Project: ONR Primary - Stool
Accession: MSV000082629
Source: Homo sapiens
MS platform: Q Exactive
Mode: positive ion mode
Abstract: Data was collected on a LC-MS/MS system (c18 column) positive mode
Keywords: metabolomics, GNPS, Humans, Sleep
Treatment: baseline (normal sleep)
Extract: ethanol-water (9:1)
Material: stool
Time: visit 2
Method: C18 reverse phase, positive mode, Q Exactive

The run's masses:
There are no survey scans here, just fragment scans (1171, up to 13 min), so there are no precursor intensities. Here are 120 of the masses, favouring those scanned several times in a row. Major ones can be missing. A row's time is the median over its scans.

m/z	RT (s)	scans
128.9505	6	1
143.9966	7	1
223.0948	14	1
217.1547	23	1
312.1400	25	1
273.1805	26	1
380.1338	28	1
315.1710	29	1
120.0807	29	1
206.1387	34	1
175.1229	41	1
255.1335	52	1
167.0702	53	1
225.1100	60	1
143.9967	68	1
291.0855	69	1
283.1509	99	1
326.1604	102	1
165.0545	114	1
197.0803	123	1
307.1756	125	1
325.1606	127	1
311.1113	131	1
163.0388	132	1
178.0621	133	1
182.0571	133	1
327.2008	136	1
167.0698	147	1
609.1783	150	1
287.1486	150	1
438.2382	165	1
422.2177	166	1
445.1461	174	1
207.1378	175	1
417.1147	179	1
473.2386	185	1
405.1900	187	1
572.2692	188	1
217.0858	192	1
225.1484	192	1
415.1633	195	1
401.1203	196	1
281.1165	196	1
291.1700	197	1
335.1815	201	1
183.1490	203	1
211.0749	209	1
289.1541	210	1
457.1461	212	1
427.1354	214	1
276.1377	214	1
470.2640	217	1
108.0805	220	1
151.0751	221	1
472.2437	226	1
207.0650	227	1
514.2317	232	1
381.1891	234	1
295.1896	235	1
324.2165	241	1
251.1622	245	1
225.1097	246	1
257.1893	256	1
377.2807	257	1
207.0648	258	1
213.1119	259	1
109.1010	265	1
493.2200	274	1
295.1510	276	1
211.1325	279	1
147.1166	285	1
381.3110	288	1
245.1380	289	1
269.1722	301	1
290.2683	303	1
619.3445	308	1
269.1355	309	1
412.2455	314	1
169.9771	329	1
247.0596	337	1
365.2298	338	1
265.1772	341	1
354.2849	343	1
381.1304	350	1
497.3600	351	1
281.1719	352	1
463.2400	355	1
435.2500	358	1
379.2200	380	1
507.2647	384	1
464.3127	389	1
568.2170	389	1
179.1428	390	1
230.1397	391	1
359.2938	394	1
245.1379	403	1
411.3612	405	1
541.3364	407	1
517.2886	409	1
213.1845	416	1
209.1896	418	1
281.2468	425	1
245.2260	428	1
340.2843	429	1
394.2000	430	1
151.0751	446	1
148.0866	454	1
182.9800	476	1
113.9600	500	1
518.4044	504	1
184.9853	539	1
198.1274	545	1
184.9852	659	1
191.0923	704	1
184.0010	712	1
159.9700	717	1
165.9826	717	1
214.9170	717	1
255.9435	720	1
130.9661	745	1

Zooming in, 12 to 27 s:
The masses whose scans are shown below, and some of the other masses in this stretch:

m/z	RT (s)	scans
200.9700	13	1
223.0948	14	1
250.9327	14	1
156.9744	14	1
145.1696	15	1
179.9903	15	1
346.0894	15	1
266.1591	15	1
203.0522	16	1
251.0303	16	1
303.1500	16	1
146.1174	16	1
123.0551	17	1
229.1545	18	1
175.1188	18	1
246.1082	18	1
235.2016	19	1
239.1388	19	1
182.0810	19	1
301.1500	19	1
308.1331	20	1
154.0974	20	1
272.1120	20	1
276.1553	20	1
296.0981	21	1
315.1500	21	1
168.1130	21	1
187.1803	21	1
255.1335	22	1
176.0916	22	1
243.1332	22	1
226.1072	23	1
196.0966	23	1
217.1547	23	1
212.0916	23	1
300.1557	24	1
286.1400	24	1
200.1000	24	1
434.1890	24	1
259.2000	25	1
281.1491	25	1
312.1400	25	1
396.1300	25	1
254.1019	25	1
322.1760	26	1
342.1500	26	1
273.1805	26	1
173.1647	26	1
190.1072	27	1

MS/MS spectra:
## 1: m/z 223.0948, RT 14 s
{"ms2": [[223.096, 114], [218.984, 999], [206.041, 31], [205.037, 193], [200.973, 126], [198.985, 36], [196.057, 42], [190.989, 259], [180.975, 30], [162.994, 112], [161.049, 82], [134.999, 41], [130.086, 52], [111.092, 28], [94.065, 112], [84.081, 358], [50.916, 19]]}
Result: Low-mass fragments fit 130.086 C6H12NO2+, 94.065 C6H8N+, 84.081 C5H10N+. Possible markers: 84.081 (lysine or pipecolate immonium).

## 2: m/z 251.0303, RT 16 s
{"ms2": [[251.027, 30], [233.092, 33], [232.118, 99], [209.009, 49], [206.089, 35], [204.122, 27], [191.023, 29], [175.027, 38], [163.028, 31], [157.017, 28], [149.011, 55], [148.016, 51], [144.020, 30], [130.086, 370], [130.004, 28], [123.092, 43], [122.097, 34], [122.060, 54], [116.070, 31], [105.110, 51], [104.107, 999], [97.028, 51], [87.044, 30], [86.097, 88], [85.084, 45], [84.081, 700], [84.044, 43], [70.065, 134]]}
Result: Low-mass fragments fit 97.028 C5H5O2+.

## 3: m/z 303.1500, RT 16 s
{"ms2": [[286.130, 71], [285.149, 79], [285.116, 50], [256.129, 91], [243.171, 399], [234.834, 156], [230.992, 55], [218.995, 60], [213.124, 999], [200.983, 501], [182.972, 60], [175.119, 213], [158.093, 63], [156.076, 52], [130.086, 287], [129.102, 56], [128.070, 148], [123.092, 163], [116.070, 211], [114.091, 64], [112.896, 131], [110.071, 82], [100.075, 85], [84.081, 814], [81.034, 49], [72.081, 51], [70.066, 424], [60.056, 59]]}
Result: Low-mass fragments fit 158.093 C6H12N3O2+, 156.076 C6H10N3O2+, 130.086 C6H12NO2+, 129.102 C6H13N2O+, 128.070 C6H10NO2+, 123.092 C7H11N2+, 116.070 C5H10NO2+, 114.091 C6H12NO+, 110.071 C5H8N3+, 100.075 C5H10NO+, 84.081 C5H10N+, 72.081 C4H10N+, 70.066 C4H8N+. Possible markers: 84.081 (lysine or pipecolate immonium), 70.066 (proline immonium).

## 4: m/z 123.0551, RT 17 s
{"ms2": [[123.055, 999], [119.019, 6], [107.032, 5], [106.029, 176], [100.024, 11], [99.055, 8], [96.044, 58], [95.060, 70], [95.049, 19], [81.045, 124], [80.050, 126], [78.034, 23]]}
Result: The ion is C6H7N2O+. Estimated probability 1.00.
Assigned peaks:
  m/z 78.034 C5H4N+
  m/z 80.050 C5H6N+
  m/z 81.045 C4H5N2+
  m/z 95.060 C5H7N2+
  m/z 96.044 C5H6NO+
  m/z 106.029 C6H4NO+
  m/z 123.055 C6H7N2O+ (precursor)

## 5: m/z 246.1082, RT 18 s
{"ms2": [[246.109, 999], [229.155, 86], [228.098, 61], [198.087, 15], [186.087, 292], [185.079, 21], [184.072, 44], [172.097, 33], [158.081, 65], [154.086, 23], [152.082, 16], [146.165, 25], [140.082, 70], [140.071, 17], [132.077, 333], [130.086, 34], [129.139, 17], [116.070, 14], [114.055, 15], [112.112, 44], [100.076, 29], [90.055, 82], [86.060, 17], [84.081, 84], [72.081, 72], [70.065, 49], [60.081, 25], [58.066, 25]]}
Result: The ion is C9H16N3O5+. Estimated probability 0.97.
Assigned peaks:
  m/z 58.066 C3H8N+
  m/z 60.081 C3H10N+
  m/z 70.065 C4H8N+
  m/z 72.081 C4H10N+
  m/z 84.081 C5H10N+
  m/z 86.060 C4H8NO+
  m/z 90.055 C3H8NO2+
  m/z 100.076 C5H10NO+
  m/z 112.112 C7H14N+
  m/z 114.055 C5H8NO2+
  m/z 116.070 C5H10NO2+
  m/z 130.086 C6H12NO2+
  m/z 132.077 C4H10N3O2+
  m/z 140.071 C7H10NO2+
  m/z 140.082 C6H10N3O+
  m/z 152.082 C7H10N3O+
  m/z 154.086 C8H12NO2+
  m/z 158.081 C7H12NO3+
  m/z 172.097 C8H14NO3+
  m/z 184.072 C7H10N3O3+
  m/z 186.087 C7H12N3O3+
  m/z 198.087 C8H12N3O3+
  m/z 228.098 C9H14N3O4+
  m/z 246.109 C9H16N3O5+ (precursor)

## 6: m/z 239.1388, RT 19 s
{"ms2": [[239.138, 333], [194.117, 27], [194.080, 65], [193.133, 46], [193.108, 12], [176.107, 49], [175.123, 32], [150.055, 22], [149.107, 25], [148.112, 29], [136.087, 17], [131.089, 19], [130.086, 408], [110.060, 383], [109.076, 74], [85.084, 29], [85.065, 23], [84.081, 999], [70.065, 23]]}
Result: Likely formula C12H18N2O3 ([M+H]+, ion C12H19N2O3+). Estimated probability 0.93.
Ranked candidates for C12H18N2O3 [M+H]+:
  2-amino-6-(2-methyl-4-oxopyridin-1-yl)hexanoic acid, Cc1cc(=O)ccn1CCCCC(N)C(=O)O 16%
  NC(CCCCNc1ccc(O)cc1)C(=O)O (in silico) 3%
  something else 81%
Assigned peaks:
  m/z 84.081 C5H10N+
  m/z 109.076 C6H9N2+
  m/z 110.060 C6H8NO+
  m/z 130.086 C6H12NO2+
  m/z 176.107 C11H14NO+
  m/z 193.133 C11H17N2O+
  m/z 239.138 C12H19N2O3+ (precursor)

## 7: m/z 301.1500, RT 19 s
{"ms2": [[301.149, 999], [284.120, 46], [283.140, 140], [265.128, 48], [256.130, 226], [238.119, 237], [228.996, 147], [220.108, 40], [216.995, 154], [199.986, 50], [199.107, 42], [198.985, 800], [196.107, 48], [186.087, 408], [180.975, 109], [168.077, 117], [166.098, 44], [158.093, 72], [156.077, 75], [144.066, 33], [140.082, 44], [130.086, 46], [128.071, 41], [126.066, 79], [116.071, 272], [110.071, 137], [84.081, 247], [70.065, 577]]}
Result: Likely formula C12H20N4O5 ([M+H]+, ion C12H21N4O5+). Estimated probability 0.85.
Assigned peaks:
  m/z 70.065 C4H8N+
  m/z 84.081 C5H10N+
  m/z 110.071 C5H8N3+
  m/z 116.071 C5H10NO2+
  m/z 126.066 C5H8N3O+
  m/z 128.071 C6H10NO2+
  m/z 130.086 C6H12NO2+
  m/z 140.082 C6H10N3O+
  m/z 144.066 C6H10NO3+
  m/z 156.077 C6H10N3O2+
  m/z 158.093 C6H12N3O2+
  m/z 166.098 C8H12N3O+
  m/z 168.077 C7H10N3O2+
  m/z 186.087 C7H12N3O3+
  m/z 196.107 C9H14N3O2+
  m/z 199.107 C9H15N2O3+
  m/z 220.108 C11H14N3O2+
  m/z 238.119 C11H16N3O3+
  m/z 256.130 C11H18N3O4+
  m/z 283.140 C12H19N4O4+
  m/z 301.149 C12H21N4O5+ (precursor)

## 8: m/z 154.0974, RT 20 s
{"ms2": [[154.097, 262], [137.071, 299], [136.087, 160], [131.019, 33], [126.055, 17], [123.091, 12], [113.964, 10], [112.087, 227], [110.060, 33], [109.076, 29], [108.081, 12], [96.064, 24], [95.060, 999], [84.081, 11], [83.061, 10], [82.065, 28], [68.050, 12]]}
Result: C7H11N3O, seen as [M+H]+; assigned to N-Acetylhistamine, CC(=O)NCCc1c[nH]cn1. Estimated probability 0.91.
Ranked candidates for C7H11N3O [M+H]+:
  N-Acetylhistamine, CC(=O)NCCc1c[nH]cn1 91%
  something else 9%
Assigned peaks:
  m/z 95.060 C5H7N2+
  m/z 112.087 C5H10N3+
  m/z 136.087 C7H10N3+
  m/z 137.071 C7H9N2O+
  m/z 154.097 C7H12N3O+ (precursor)

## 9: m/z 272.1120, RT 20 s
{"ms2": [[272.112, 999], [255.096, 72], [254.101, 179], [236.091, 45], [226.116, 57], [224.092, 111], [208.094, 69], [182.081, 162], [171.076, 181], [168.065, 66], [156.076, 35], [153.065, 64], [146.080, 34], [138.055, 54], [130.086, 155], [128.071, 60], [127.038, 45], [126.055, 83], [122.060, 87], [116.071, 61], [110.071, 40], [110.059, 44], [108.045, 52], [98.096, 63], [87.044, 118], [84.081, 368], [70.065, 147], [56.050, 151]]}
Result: Best ion formula, uncertain: C12H18NO6+. Another ion of the same compound would help confirm this. Estimated probability 0.83.
Assigned peaks:
  m/z 56.050 C3H6N+
  m/z 70.065 C4H8N+
  m/z 84.081 C5H10N+
  m/z 87.044 C4H7O2+
  m/z 98.096 C6H12N+
  m/z 108.045 C6H6NO+
  m/z 110.059 C6H8NO+
  m/z 116.071 C5H10NO2+
  m/z 122.060 C7H8NO+
  m/z 126.055 C6H8NO2+
  m/z 127.038 C6H7O3+
  m/z 128.071 C6H10NO2+
  m/z 130.086 C6H12NO2+
  m/z 138.055 C7H8NO2+
  m/z 146.080 C6H12NO3+
  m/z 168.065 C8H10NO3+
  m/z 182.081 C9H12NO3+
  m/z 224.092 C11H14NO4+
  m/z 236.091 C12H14NO4+
  m/z 272.112 C12H18NO6+ (precursor)

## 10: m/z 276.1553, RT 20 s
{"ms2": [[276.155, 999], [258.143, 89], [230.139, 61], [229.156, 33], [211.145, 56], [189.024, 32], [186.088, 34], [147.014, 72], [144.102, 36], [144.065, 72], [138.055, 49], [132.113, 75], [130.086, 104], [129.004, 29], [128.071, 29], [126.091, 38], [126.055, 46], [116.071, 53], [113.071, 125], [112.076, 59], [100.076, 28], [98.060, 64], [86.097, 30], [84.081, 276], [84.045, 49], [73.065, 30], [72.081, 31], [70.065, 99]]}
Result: Best ion formula, uncertain: C11H22N3O5+. Estimated probability 0.80.
Ranked candidates for C11H21N3O5 [M+H]+:
  gamma-Glutamyllysine, NCCCCC(NC(=O)CCC(N)C(=O)O)C(=O)O 4%
  lysylglutamic acid, NCCCCC(N)C(=O)NC(CCC(=O)O)C(=O)O 4%
  NC(CCCCNC(=O)CCC(N)C(=O)O)C(=O)O 3%
  something else 89%
Assigned peaks:
  m/z 70.065 C4H8N+
  m/z 72.081 C4H10N+
  m/z 73.065 C4H9O+
  m/z 84.045 C4H6NO+
  m/z 84.081 C5H10N+
  m/z 86.097 C5H12N+
  m/z 98.060 C5H8NO+
  m/z 100.076 C5H10NO+
  m/z 112.076 C6H10NO+
  m/z 113.071 C5H9N2O+
  m/z 116.071 C5H10NO2+
  m/z 126.055 C6H8NO2+
  m/z 126.091 C7H12NO+
  m/z 128.071 C6H10NO2+
  m/z 130.086 C6H12NO2+
  m/z 132.113 C5H14N3O+
  m/z 138.055 C7H8NO2+
  m/z 144.065 C6H10NO3+
  m/z 144.102 C7H14NO2+
  m/z 186.088 C7H12N3O3+
  m/z 276.155 C11H22N3O5+ (precursor)

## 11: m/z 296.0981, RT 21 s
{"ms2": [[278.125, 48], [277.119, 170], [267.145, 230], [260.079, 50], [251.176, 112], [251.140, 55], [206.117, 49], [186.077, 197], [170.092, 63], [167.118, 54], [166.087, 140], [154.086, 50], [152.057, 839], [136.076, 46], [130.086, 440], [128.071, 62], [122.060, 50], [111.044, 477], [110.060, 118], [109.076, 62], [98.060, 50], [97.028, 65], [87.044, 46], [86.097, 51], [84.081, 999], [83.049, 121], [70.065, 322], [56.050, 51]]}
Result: Ranked ion formulas (unconfirmed): C11H14N5O5+, score 0.21. Low-mass fragments fit 170.092 C7H12N3O2+, 130.086 C6H12NO2+, 109.076 C6H9N2+, 98.060 C5H8NO+, 97.028 C5H5O2+, 86.097 C5H12N+, 84.081 C5H10N+, 83.049 C5H7O+, 70.065 C4H8N+, 56.050 C3H6N+. Possible markers: 84.081 (lysine or pipecolate immonium), 70.065 (proline immonium).

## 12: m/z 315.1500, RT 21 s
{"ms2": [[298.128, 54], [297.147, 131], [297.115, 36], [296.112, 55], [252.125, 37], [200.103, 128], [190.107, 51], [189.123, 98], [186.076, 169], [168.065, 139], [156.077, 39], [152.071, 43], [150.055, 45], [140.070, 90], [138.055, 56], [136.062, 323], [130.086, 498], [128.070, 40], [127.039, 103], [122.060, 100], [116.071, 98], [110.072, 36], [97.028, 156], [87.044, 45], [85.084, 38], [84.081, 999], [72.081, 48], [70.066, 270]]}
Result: Low-mass fragments fit 168.065 C8H10NO3+, 140.070 C7H10NO2+, 138.055 C7H8NO2+, 130.086 C6H12NO2+, 122.060 C7H8NO+, 116.071 C5H10NO2+, 97.028 C5H5O2+, 84.081 C5H10N+, 70.066 C4H8N+. Possible markers: 84.081 (lysine or pipecolate immonium), 70.066 (proline immonium).

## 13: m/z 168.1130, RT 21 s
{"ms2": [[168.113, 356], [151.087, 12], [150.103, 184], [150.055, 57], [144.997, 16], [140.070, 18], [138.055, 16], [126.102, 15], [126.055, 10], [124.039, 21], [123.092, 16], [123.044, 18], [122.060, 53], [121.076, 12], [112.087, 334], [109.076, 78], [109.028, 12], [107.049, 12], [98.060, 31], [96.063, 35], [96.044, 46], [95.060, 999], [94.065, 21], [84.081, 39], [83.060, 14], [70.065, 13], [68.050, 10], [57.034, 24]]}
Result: [M+H]+ of C8H13N3O; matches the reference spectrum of CCC(=O)NCCc1c[nH]cn1.
Assigned peaks:
  m/z 57.034 C3H5O+
  m/z 68.050 C4H6N+
  m/z 83.060 C4H7N2+
  m/z 95.060 C5H7N2+
  m/z 96.044 C5H6NO+
  m/z 109.076 C6H9N2+
  m/z 112.087 C5H10N3+
  m/z 126.102 C6H12N3+
  m/z 150.103 C8H12N3+
  m/z 168.113 C8H14N3O+ (precursor)

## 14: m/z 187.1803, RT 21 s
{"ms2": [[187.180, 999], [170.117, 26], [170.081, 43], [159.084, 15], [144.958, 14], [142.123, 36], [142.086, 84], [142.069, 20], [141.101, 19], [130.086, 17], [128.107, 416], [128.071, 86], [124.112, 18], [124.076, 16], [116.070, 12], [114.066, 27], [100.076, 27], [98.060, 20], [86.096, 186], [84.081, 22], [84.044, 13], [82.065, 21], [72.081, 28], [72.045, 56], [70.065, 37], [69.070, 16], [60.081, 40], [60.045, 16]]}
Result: The ion is C10H23N2O+. Estimated probability 1.00.
Ranked candidates for C10H23N2O [M]+:
  5-acetamidopentyl(trimethyl)azanium, CC(=O)NCCCCC[N+](C)(C)C 24%
  something else 76%
Assigned peaks:
  m/z 60.081 C3H10N+
  m/z 70.065 C4H8N+
  m/z 72.045 C3H6NO+
  m/z 72.081 C4H10N+
  m/z 82.065 C5H8N+
  m/z 84.081 C5H10N+
  m/z 86.096 C5H12N+
  m/z 98.060 C5H8NO+
  m/z 100.076 C5H10NO+
  m/z 124.112 C8H14N+
  m/z 128.107 C7H14NO+
  m/z 142.123 C8H16NO+
  m/z 187.180 C10H23N2O+ (precursor)

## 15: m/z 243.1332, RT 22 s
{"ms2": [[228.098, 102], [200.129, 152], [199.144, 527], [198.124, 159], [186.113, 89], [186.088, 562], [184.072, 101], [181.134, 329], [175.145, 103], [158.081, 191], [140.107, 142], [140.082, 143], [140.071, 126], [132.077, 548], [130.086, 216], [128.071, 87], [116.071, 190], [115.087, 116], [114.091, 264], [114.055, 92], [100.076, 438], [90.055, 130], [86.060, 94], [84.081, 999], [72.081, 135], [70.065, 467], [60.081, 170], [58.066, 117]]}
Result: Best ion formula, uncertain: C11H19N2O4+. Estimated probability 0.54.
Assigned peaks:
  m/z 58.066 C3H8N+
  m/z 60.081 C3H10N+
  m/z 70.065 C4H8N+
  m/z 72.081 C4H10N+
  m/z 84.081 C5H10N+
  m/z 86.060 C4H8NO+
  m/z 90.055 C3H8NO2+
  m/z 100.076 C5H10NO+
  m/z 114.055 C5H8NO2+
  m/z 114.091 C6H12NO+
  m/z 115.087 C5H11N2O+
  m/z 116.071 C5H10NO2+
  m/z 128.071 C6H10NO2+
  m/z 130.086 C6H12NO2+
  m/z 140.071 C7H10NO2+
  m/z 140.107 C8H14NO+
  m/z 158.081 C7H12NO3+
  m/z 181.134 C10H17N2O+
  m/z 199.144 C10H19N2O2+
  m/z 200.129 C10H18NO3+

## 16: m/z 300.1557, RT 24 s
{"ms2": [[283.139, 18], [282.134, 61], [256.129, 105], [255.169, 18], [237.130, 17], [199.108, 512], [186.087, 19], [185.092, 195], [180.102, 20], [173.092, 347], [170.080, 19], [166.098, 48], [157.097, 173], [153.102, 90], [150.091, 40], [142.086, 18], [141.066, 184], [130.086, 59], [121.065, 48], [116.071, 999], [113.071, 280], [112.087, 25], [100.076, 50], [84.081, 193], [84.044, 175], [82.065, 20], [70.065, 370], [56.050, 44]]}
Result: Likely formula C13H21N3O5 ([M+H]+, ion C13H22N3O5+). Estimated probability 0.85. Likely class: Carboxylic acids and derivatives.
Ranked candidates:
  Thr-Thr-Pro, CC(O)C(N)C(=O)NC(C(=O)N1CCCC1C(=O)O)C(C)O as [M+H-H2O]+ 15%
  CC=C(N)C(=O)NC(C(=O)N1CCCC1C(=O)O)C(C)O as [M+H]+ (in silico) 4%
  something else 81%
Assigned peaks:
  m/z 56.050 C3H6N+
  m/z 70.065 C4H8N+
  m/z 84.044 C4H6NO+
  m/z 84.081 C5H10N+
  m/z 100.076 C5H10NO+
  m/z 113.071 C5H9N2O+
  m/z 116.071 C5H10NO2+
  m/z 121.065 C8H9O+
  m/z 130.086 C6H12NO2+
  m/z 141.066 C6H9N2O2+
  m/z 153.102 C8H13N2O+
  m/z 157.097 C7H13N2O2+
  m/z 166.098 C8H12N3O+
  m/z 173.092 C7H13N2O3+
  m/z 185.092 C8H13N2O3+
  m/z 199.108 C9H15N2O3+
  m/z 256.129 C11H18N3O4+

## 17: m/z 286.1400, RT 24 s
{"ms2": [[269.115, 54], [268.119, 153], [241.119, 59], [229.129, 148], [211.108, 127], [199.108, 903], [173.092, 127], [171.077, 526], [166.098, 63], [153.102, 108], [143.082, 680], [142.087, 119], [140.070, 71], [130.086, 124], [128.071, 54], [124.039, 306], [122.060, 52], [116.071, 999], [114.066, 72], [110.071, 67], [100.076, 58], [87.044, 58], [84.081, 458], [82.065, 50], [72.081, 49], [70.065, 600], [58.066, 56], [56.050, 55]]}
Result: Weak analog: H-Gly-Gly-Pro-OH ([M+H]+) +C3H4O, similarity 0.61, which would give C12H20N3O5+. Ranked ion formulas (unconfirmed): C12H20N3O5+, score 0.71. If right, neutral C12H19N3O5, [M+H]+. Under C12H20N3O5+: fragments: 211.108 C10H15N2O3+, 199.108 C9H15N2O3+, 173.092 C7H13N2O3+, 171.077 C7H11N2O3+, 166.098 C8H12N3O+, 153.102 C8H13N2O+, 143.082 C6H11N2O2+, 142.087 C7H12NO2+, 140.070 C7H10NO2+, 130.086 C6H12NO2+, 128.071 C6H10NO2+, 124.039 C6H6NO2+, 122.060 C7H8NO+, 116.071 C5H10NO2+, 114.066 C4H8N3O+, 110.071 C5H8N3+, 100.076 C5H10NO+, 87.044 C4H7O2+, 84.081 C5H10N+, 82.065 C5H8N+, 72.081 C4H10N+, 70.065 C4H8N+, 58.066 C3H8N+, 56.050 C3H6N+. Losses from the precursor: C2H5NO2 to 211.108.

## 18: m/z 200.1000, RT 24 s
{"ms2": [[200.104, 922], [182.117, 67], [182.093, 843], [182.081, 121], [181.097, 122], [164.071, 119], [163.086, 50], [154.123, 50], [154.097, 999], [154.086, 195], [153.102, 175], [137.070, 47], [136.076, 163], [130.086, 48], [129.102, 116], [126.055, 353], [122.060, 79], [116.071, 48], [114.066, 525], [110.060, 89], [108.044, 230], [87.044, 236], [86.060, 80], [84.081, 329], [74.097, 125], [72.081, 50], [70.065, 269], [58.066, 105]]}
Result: Low-mass fragments fit 154.123 C9H16NO+, 129.102 C6H13N2O+, 87.044 C4H7O2+, 86.060 C4H8NO+, 74.097 C4H12N+, 72.081 C4H10N+, 70.065 C4H8N+, 58.066 C3H8N+. Possible markers: 70.065 (proline immonium).

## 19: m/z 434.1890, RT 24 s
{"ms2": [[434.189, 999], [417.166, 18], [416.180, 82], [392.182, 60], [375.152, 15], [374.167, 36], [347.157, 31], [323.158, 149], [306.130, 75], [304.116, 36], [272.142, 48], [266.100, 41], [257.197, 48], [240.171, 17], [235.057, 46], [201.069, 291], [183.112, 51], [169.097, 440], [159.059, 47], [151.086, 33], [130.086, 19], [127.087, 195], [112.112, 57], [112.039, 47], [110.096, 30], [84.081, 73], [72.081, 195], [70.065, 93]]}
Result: Likely formula C17H31N5O4S2 ([M+H]+, ion C17H32N5O4S2+). Estimated probability 0.87. Likely class: Carboxylic acids and derivatives.
Assigned peaks:
  m/z 70.065 C4H8N+
  m/z 72.081 C4H10N+
  m/z 84.081 C5H10N+
  m/z 110.096 C7H12N+
  m/z 112.039 C5H6NO2+
  m/z 112.112 C7H14N+
  m/z 127.087 C6H11N2O+
  m/z 130.086 C6H12NO2+
  m/z 151.086 C8H11N2O+
  m/z 159.059 C6H11N2OS+
  m/z 169.097 C8H13N2O2+
  m/z 183.112 C9H15N2O2+
  m/z 257.197 C12H25N4O2+
  m/z 266.100 C9H20N3O2S2+
  m/z 272.142 C12H22N3O2S+
  m/z 306.130 C12H24N3O2S2+
  m/z 323.158 C12H27N4O2S2+
  m/z 347.157 C14H27N4O2S2+
  m/z 374.167 C15H28N5O2S2+
  m/z 434.189 C17H32N5O4S2+ (precursor)

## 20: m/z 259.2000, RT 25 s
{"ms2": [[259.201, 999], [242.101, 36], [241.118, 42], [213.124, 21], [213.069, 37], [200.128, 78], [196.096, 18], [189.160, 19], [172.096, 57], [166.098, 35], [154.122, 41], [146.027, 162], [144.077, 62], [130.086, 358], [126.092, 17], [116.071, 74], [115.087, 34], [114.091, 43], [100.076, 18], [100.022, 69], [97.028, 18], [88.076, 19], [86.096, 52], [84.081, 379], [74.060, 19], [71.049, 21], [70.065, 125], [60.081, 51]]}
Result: The ion is C13H27N2O3+. Estimated probability 1.00.
Assigned peaks:
  m/z 60.081 C3H10N+
  m/z 70.065 C4H8N+
  m/z 71.049 C4H7O+
  m/z 74.060 C3H8NO+
  m/z 84.081 C5H10N+
  m/z 86.096 C5H12N+
  m/z 88.076 C4H10NO+
  m/z 97.028 C5H5O2+
  m/z 100.076 C5H10NO+
  m/z 114.091 C6H12NO+
  m/z 115.087 C5H11N2O+
  m/z 116.071 C5H10NO2+
  m/z 126.092 C7H12NO+
  m/z 130.086 C6H12NO2+
  m/z 154.122 C9H16NO+
  m/z 172.096 C8H14NO3+
  m/z 189.160 C9H21N2O2+
  m/z 200.128 C10H18NO3+
  m/z 259.201 C13H27N2O3+ (precursor)

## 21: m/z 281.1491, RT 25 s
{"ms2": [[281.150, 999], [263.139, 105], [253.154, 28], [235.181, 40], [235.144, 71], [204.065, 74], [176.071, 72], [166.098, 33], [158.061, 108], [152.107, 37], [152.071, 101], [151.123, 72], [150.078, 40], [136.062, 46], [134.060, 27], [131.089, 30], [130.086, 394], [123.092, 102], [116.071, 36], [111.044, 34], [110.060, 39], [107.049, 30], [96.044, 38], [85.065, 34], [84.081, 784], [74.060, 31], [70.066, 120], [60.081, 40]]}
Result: The ion is C14H21N2O4+. Estimated probability 0.91.
Assigned peaks:
  m/z 60.081 C3H10N+
  m/z 70.066 C4H8N+
  m/z 84.081 C5H10N+
  m/z 85.065 C5H9O+
  m/z 96.044 C5H6NO+
  m/z 110.060 C6H8NO+
  m/z 111.044 C6H7O2+
  m/z 116.071 C5H10NO2+
  m/z 123.092 C7H11N2+
  m/z 130.086 C6H12NO2+
  m/z 151.123 C9H15N2+
  m/z 152.071 C8H10NO2+
  m/z 152.107 C9H14NO+
  m/z 176.071 C10H10NO2+
  m/z 204.065 C11H10NO3+
  m/z 235.144 C13H19N2O2+
  m/z 263.139 C14H19N2O3+
  m/z 281.150 C14H21N2O4+ (precursor)

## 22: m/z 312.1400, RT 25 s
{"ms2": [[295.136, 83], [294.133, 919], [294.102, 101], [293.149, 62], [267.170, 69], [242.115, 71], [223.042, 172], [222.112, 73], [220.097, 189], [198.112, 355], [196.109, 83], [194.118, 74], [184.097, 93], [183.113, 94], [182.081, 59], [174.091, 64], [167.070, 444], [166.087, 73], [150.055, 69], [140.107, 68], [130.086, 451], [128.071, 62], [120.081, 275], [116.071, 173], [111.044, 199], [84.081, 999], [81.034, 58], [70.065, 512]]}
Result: Low-mass fragments fit 140.107 C8H14NO+, 130.086 C6H12NO2+, 128.071 C6H10NO2+, 120.081 C8H10N+, 116.071 C5H10NO2+, 111.044 C6H7O2+, 84.081 C5H10N+, 81.034 C5H5O+, 70.065 C4H8N+. Possible markers: 120.081 (phenylalanine immonium), 84.081 (lysine or pipecolate immonium), 70.065 (proline immonium).

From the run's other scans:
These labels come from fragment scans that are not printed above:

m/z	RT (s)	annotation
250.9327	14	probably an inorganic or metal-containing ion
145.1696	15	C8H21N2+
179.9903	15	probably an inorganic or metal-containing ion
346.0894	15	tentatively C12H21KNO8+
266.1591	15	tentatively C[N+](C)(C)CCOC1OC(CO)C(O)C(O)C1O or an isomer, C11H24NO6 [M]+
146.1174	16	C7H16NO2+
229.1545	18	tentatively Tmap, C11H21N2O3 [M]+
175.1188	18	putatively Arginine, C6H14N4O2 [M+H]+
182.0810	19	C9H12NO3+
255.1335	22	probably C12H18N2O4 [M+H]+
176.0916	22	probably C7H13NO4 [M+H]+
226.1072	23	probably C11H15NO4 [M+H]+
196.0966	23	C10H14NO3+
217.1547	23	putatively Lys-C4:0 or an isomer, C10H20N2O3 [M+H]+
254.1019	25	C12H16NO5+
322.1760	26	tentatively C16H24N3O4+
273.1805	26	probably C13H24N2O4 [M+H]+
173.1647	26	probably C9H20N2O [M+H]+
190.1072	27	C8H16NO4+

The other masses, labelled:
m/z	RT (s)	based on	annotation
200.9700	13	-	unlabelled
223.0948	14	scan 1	unlabelled
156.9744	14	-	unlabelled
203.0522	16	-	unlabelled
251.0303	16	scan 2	unlabelled
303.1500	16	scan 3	unlabelled
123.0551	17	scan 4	C6H7N2O+
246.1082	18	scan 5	C9H16N3O5+
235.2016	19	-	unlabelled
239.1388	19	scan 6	probably C12H18N2O3 [M+H]+
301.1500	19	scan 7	probably C12H20N4O5 [M+H]+
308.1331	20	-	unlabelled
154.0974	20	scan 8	N-Acetylhistamine, C7H11N3O [M+H]+
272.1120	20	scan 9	tentatively C12H18NO6+
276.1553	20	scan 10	tentatively C11H22N3O5+
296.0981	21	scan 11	unlabelled
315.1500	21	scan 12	unlabelled
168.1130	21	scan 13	putatively CCC(=O)NCCc1c[nH]cn1, C8H13N3O [M+H]+
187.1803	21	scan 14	C10H23N2O+
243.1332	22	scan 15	tentatively C11H19N2O4+
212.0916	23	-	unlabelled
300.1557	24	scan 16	probably C13H21N3O5 [M+H]+
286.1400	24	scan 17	unlabelled
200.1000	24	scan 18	unlabelled
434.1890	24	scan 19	probably C17H31N5O4S2 [M+H]+
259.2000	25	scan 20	C13H27N2O3+
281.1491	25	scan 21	C14H21N2O4+
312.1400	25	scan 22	unlabelled
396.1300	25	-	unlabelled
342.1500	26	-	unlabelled